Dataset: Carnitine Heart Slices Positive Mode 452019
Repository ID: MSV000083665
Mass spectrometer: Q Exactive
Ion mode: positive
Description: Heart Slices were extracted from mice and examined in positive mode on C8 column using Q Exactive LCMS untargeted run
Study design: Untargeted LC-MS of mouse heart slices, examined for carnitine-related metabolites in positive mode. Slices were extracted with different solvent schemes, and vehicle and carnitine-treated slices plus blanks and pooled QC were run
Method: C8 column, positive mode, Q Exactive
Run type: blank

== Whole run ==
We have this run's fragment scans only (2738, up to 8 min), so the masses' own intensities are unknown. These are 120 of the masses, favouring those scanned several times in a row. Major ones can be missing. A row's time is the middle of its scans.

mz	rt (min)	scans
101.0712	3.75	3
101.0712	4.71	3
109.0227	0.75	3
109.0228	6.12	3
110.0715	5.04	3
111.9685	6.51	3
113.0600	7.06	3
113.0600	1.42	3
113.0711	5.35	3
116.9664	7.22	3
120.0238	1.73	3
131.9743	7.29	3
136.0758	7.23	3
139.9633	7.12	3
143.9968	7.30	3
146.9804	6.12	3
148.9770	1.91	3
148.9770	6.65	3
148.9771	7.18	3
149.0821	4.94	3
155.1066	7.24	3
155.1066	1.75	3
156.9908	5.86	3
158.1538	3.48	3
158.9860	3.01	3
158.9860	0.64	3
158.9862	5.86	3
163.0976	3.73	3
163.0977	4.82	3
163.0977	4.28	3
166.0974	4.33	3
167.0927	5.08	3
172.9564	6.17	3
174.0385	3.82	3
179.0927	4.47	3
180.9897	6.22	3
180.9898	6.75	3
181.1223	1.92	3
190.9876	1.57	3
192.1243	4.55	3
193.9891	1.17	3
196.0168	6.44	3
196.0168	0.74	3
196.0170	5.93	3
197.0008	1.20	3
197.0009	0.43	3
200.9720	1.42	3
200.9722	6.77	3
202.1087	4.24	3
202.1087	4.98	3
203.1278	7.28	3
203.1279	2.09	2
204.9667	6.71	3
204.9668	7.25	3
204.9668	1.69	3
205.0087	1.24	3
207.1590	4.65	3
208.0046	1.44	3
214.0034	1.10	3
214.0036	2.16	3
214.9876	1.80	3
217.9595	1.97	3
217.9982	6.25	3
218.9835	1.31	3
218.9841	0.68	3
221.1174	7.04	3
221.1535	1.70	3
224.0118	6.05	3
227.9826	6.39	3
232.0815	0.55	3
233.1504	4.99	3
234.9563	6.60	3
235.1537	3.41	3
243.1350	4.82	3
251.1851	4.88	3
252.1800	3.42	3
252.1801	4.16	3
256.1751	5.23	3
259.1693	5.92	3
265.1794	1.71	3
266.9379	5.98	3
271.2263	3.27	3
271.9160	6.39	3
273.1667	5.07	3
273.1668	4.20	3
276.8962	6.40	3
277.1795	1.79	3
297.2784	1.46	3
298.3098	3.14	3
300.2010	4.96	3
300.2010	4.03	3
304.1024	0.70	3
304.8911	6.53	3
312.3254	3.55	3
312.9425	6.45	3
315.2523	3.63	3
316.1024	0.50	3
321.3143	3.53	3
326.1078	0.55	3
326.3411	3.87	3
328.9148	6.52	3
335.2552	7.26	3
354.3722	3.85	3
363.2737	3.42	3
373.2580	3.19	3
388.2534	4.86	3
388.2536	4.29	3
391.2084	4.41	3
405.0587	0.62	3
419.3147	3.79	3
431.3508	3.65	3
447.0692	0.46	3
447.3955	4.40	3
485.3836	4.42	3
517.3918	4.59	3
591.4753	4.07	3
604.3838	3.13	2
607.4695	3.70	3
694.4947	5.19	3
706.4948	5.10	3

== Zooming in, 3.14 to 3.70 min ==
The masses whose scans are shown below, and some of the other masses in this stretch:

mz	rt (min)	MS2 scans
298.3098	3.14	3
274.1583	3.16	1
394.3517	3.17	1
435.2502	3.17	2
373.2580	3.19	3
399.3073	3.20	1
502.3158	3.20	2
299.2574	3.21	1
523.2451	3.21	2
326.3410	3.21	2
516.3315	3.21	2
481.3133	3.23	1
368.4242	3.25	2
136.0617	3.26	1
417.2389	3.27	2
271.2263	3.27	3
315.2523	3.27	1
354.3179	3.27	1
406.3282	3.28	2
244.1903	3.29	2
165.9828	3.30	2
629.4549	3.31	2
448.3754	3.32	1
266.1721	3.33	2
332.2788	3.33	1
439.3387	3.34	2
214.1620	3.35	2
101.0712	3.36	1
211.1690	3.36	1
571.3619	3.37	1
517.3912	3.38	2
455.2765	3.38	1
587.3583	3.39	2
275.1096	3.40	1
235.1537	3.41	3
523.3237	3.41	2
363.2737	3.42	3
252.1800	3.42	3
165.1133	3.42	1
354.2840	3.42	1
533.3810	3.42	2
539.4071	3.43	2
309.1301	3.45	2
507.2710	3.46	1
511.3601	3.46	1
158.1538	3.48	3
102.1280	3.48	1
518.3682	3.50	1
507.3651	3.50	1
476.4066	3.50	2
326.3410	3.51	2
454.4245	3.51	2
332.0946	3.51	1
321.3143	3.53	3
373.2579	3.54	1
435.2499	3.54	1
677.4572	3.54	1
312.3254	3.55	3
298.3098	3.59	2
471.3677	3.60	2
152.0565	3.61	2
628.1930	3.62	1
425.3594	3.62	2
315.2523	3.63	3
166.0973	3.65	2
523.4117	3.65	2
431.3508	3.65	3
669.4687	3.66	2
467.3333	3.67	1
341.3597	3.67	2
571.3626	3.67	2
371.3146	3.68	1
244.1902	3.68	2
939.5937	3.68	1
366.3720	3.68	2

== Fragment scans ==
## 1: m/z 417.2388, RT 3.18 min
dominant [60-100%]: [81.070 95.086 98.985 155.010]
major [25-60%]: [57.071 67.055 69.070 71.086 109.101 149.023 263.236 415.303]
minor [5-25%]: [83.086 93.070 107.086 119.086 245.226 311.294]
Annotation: Ion formula probably C21H38O6P+. Estimated probability 0.64.
Possible structures for C21H37O6P [M+H]+ (probability):
  43% CPA(18:2(9Z,12Z)/0:0), CCCCCC=CCC=CCCCCCCCC(=O)OCC1COP(=O)(O)O1
  57% something else

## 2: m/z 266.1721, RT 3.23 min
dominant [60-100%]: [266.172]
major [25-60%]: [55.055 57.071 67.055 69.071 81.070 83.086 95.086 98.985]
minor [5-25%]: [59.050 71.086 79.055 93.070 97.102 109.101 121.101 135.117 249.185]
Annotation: The ion is C13H25NNaO3+. This ion alone may not settle the call. Estimated probability 0.98.

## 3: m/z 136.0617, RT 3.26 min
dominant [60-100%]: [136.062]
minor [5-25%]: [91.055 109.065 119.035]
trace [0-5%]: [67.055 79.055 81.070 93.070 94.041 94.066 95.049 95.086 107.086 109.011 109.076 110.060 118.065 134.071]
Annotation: Precursor loses NH3 to 119.035. Ion formula probably C5H6N5+.

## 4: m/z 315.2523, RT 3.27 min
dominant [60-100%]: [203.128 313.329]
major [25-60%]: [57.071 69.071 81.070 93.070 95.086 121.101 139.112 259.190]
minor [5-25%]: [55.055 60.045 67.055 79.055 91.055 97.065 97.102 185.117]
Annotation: Precursor loses C4H8 to 259.190. The ion is C18H35O4+. Estimated probability 1.00.

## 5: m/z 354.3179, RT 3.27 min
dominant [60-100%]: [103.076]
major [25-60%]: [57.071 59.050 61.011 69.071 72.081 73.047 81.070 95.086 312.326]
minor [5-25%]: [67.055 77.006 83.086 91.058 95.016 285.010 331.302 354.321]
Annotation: By mass alone: 103.076 C5H11O2+, 95.086 C7H11+, 81.070 C6H9+, 72.081 C4H10N+, 69.071 C5H9+.

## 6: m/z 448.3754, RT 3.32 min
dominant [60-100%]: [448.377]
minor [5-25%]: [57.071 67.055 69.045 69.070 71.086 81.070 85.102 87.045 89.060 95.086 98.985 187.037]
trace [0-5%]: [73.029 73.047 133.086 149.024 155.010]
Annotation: Likely formula C26H51NO3 ([M+Na]+, ion C26H51NNaO3+). This ion alone may not settle the call. Estimated probability 0.91.

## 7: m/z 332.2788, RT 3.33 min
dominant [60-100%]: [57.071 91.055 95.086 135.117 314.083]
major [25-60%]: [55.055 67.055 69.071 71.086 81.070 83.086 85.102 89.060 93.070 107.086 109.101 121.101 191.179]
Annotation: The ion is C18H38NO4+. Estimated probability 0.91.

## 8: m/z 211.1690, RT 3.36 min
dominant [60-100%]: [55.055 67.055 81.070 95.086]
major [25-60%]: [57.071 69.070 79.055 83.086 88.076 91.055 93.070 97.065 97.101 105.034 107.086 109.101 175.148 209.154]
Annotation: Precursor loses 2 H2O to 175.148. By mass alone: 109.101 C8H13+, 95.086 C7H11+, 81.070 C6H9+, 69.070 C5H9+, 67.055 C5H7+.

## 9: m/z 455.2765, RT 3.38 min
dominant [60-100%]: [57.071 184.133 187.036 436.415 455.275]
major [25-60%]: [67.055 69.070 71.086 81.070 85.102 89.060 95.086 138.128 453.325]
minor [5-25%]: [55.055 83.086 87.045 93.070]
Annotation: By mass alone: 138.128 C9H16N+, 95.086 C7H11+, 81.070 C6H9+, 71.086 C5H11+, 57.071 C4H9+.

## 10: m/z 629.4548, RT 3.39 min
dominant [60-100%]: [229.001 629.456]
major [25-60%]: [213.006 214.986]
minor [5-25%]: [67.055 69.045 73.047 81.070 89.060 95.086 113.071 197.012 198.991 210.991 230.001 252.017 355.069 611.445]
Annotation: Precursor loses H2O to 611.445. By mass alone: 113.071 C5H9N2O+, 95.086 C7H11+, 89.060 C4H9O2+, 81.070 C6H9+, 69.045 C3H5N2+.

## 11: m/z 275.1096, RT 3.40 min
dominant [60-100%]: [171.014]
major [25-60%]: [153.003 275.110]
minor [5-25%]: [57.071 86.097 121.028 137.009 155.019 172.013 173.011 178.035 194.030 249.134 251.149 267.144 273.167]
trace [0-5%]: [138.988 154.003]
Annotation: By mass alone: 57.071 C4H9+.

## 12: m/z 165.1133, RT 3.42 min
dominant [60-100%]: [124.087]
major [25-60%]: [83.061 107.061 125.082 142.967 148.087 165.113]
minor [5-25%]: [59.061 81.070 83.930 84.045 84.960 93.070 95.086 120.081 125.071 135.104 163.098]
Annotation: The ion is C8H13N4+. Estimated probability 1.00.

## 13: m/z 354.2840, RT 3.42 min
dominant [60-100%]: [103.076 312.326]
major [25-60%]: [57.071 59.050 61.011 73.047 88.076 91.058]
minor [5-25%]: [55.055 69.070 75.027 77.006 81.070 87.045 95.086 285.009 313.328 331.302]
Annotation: Ion formula probably C17H40NO6+. This spectrum alone may not be enough to confirm it. Estimated probability 0.56.

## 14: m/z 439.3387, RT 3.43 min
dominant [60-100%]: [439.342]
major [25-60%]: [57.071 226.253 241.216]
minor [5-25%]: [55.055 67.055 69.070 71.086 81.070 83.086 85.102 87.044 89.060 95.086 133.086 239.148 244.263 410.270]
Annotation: By mass alone: 95.086 C7H11+, 89.060 C4H9O2+, 81.070 C6H9+, 71.086 C5H11+, 57.071 C4H9+. Commonly read as 89.060 (polyethylene glycol unit), though other structures fit.

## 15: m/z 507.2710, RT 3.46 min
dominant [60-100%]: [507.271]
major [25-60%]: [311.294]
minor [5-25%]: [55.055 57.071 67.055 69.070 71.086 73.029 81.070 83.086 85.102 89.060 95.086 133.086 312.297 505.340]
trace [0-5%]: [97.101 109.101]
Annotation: By mass alone: 95.086 C7H11+, 89.060 C4H9O2+, 81.070 C6H9+, 71.086 C5H11+, 57.071 C4H9+. Commonly read as 89.060 (polyethylene glycol unit), though other structures fit. Candidate ion formulas, none certain: C24H44O9P+ 0.47.

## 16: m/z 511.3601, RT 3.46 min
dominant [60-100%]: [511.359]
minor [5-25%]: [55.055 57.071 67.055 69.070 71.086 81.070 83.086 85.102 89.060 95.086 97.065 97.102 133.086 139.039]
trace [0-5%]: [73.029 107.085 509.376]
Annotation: By mass alone: 97.065 C6H9O+, 95.086 C7H11+, 89.060 C4H9O2+, 81.070 C6H9+, 57.071 C4H9+. Commonly read as 89.060 (polyethylene glycol unit), though other structures fit. Candidate ion formulas, none certain: C27H52NaO7+ 0.20.

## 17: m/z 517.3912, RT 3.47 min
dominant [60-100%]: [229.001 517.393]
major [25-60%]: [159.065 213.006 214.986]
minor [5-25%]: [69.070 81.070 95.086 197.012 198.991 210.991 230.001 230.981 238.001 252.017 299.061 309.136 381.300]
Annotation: By mass alone: 95.086 C7H11+, 81.070 C6H9+, 69.070 C5H9+.

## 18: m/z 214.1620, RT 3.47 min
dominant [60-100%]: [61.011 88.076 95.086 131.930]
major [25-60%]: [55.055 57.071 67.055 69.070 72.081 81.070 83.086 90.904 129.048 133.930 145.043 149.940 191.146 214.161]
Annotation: Ion formula probably C12H24NS+. Estimated probability 0.81.

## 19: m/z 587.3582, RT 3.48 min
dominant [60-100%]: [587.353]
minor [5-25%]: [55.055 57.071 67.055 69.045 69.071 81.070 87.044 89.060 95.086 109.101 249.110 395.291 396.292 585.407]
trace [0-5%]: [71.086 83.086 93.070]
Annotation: By mass alone: 95.086 C7H11+, 87.044 C4H7O2+, 81.070 C6H9+, 67.055 C5H7+, 57.071 C4H9+.

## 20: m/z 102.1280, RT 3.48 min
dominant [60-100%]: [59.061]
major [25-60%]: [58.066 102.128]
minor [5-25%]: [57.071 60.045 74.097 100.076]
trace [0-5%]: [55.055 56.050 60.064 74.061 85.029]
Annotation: Ion formula probably C6H16N+. Possibly formed in the source. Much of the strong signal is not assigned to this ion.

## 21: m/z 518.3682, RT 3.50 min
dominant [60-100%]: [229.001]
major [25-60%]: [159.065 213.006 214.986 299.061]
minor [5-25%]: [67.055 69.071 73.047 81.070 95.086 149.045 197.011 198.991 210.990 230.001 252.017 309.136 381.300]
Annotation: Likely formula C27H48O8 ([M+NH4]+, ion C27H52NO8+).

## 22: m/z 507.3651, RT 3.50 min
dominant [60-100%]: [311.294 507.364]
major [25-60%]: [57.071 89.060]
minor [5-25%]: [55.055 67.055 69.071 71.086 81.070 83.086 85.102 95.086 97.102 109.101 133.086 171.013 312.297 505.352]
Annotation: By mass alone: 89.060 C4H9O2+, 81.070 C6H9+, 71.086 C5H11+, 69.071 C5H9+, 57.071 C4H9+. Commonly read as 89.060 (polyethylene glycol unit), though other structures fit. Candidate ion formulas, none certain: C28H52NaO6+ 0.15.

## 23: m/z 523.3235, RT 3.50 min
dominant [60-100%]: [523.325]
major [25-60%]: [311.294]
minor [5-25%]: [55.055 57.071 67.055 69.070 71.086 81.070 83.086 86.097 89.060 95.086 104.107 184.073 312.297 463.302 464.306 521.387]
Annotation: Appears at about the same time as scan 21, and the two masses fit one molecule, C27H48O8, as [M+NH4]+ there and [M+Na]+ here. Without that clue: Precursor loses C2H4O2 to 463.302. By mass alone: 104.107 C5H14NO+, 95.086 C7H11+, 81.070 C6H9+, 71.086 C5H11+, 69.070 C5H9+. Commonly read as 104.107 (choline), though other structures fit.

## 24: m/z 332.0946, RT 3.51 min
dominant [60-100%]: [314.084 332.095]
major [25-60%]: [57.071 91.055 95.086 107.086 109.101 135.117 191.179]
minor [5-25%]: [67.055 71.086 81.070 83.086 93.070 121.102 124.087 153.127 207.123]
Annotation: Precursor loses H2O to 314.084. By mass alone: 135.117 C10H15+, 109.101 C8H13+, 107.086 C8H11+, 95.086 C7H11+, 91.055 C7H7+. Commonly read as 91.055 (benzyl or tropylium), though other structures fit. Candidate ion formulas, none certain: C11H19NNaO9+ 0.64; C17H18NO4S+ 0.36. If right, neutral C11H19NO9, [M+Na]+.

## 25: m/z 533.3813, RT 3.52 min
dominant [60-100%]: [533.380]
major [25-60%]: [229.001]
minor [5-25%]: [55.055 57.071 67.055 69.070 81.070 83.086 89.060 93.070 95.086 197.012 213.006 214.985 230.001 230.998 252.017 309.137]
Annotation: Ion formula probably C30H54NaO6+. This spectrum alone may not be enough to confirm it. Estimated probability 0.77.

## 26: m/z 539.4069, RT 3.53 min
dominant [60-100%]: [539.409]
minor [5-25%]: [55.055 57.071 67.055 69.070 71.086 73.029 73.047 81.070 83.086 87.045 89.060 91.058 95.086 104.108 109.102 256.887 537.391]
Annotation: By mass alone: 95.086 C7H11+, 89.060 C4H9O2+, 81.070 C6H9+, 71.086 C5H11+, 69.070 C5H9+. Commonly read as 89.060 (polyethylene glycol unit), though other structures fit.

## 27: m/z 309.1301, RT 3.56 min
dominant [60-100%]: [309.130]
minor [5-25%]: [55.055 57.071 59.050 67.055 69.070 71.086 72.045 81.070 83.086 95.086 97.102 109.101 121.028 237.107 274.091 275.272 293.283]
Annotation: Ion formula probably C14H22NaO6+. This ion alone may not settle the call. Estimated probability 0.64.

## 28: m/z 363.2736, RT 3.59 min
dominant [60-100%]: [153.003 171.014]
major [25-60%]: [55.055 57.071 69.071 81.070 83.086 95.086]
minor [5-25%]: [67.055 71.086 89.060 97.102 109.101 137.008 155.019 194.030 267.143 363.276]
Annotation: Ion formula probably C19H39O6+. This spectrum alone may not be enough to confirm it. Estimated probability 0.54.

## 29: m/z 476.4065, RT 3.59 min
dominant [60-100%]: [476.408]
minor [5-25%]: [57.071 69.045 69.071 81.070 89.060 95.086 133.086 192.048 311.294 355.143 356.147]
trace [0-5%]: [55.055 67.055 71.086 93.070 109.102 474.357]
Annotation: The ion is C28H55NNaO3+. This ion alone may not settle the call. Estimated probability 0.98.

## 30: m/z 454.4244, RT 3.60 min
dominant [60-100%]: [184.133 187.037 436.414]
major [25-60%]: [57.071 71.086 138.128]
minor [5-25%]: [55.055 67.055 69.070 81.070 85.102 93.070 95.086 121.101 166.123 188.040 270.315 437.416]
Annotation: Precursor loses H2O to 436.414. The ion is C28H56NO3+. Estimated probability 1.00.

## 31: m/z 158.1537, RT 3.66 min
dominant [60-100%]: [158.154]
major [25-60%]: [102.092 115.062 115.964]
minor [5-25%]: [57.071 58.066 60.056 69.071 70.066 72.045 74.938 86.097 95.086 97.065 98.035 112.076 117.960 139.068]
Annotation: Precursor loses C4H8 to 102.092. Likely formula C9H19NO ([M+H]+, ion C9H20NO+).

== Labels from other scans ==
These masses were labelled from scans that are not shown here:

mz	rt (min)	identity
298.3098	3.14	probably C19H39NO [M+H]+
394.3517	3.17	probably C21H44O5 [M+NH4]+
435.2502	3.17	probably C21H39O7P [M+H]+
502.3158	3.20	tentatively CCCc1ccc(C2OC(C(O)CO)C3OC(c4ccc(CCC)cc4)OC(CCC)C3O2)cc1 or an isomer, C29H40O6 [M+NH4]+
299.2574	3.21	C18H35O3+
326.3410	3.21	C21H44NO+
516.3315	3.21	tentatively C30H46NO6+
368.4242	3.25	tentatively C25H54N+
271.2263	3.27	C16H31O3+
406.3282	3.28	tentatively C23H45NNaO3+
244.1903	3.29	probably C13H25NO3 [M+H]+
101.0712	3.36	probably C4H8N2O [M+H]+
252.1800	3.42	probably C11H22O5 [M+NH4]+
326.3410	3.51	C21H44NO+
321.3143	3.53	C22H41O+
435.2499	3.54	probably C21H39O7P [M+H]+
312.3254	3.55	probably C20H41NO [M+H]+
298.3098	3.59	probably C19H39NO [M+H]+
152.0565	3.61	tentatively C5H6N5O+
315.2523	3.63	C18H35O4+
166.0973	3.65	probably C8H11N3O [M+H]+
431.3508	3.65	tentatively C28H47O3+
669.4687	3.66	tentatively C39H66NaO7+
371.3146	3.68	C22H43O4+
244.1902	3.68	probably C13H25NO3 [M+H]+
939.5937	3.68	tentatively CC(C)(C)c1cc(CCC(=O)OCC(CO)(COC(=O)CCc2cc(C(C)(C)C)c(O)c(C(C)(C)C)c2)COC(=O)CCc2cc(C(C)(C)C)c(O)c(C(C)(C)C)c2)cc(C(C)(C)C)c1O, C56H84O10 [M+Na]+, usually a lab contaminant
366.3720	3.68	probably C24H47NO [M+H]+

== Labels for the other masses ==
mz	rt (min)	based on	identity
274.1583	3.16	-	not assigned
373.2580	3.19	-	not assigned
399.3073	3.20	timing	probably [M+Na]+ of the molecule that gives 394.3517 (C21H44O5)
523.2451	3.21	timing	probably [M+K]+ of the molecule that gives 502.3158 (C29H40O6)
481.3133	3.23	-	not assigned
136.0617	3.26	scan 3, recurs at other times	tentatively C5H6N5+ (perhaps background, or a peak's tail)
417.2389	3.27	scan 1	tentatively C21H38O6P+
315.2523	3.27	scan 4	C18H35O4+
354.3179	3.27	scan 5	not assigned
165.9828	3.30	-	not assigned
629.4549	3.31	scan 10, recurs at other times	not assigned (perhaps background, or a peak's tail)
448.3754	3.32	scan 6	probably C26H51NO3 [M+Na]+
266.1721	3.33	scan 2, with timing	probably [M+Na]+ of the molecule that gives 244.1903 (C13H25NO3)
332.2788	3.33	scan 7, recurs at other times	C18H38NO4+ (perhaps background, or a peak's tail)
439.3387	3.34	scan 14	not assigned
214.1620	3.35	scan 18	tentatively C12H24NS+
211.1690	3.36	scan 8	not assigned
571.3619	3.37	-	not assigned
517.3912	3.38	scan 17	not assigned
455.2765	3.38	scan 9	not assigned
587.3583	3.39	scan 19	not assigned
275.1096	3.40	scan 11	not assigned
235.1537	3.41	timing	probably [M+H]+ of the molecule that gives 252.1800 (C11H22O5)
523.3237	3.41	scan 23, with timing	probably [M+Na]+ of the molecule that gives 518.3682 (C27H48O8)
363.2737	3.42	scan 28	tentatively C19H39O6+
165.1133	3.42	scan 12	C8H13N4+
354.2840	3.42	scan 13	tentatively C17H40NO6+
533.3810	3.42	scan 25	tentatively C30H54NaO6+
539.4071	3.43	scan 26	not assigned
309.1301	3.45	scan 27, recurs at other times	tentatively C14H22NaO6+ (perhaps background, or a peak's tail)
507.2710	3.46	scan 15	not assigned
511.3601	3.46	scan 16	not assigned
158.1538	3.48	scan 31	probably C9H19NO [M+H]+
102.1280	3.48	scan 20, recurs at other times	tentatively C6H16N+ (the spectrum may be mixed) (perhaps background, or a peak's tail)
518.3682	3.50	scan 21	probably C27H48O8 [M+NH4]+
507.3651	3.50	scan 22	not assigned
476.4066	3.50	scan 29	probably C28H55NNaO3+
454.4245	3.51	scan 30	C28H56NO3+
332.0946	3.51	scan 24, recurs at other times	not assigned (perhaps background, or a peak's tail)
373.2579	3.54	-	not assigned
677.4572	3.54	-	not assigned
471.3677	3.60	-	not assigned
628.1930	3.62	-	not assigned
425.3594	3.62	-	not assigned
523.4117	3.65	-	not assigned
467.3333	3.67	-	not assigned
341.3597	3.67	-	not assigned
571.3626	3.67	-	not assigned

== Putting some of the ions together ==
- At 3.17 min, 2 masses probably come from one molecule, C21H44O5: 394.3517 [M+NH4]+ and 399.3073 [M+Na]+.
- At 3.20 min, 2 masses probably come from one molecule, tentatively CCCc1ccc(C2OC(C(O)CO)C3OC(c4ccc(CCC)cc4)OC(CCC)C3O2)cc1 or an isomer (C29H40O6): 502.3158 [M+NH4]+ and 523.2451 [M+K]+.
- At 3.29 min, 2 masses probably come from one molecule, C13H25NO3: 244.1903 [M+H]+ and 266.1721 [M+Na]+.
- At 3.42 min, 2 masses probably come from one molecule, C11H22O5: 252.1800 [M+NH4]+ and 235.1537 [M+H]+.
- At 3.50 min, 2 masses probably come from one molecule, C27H48O8: 518.3682 [M+NH4]+ and 523.3237 [M+Na]+.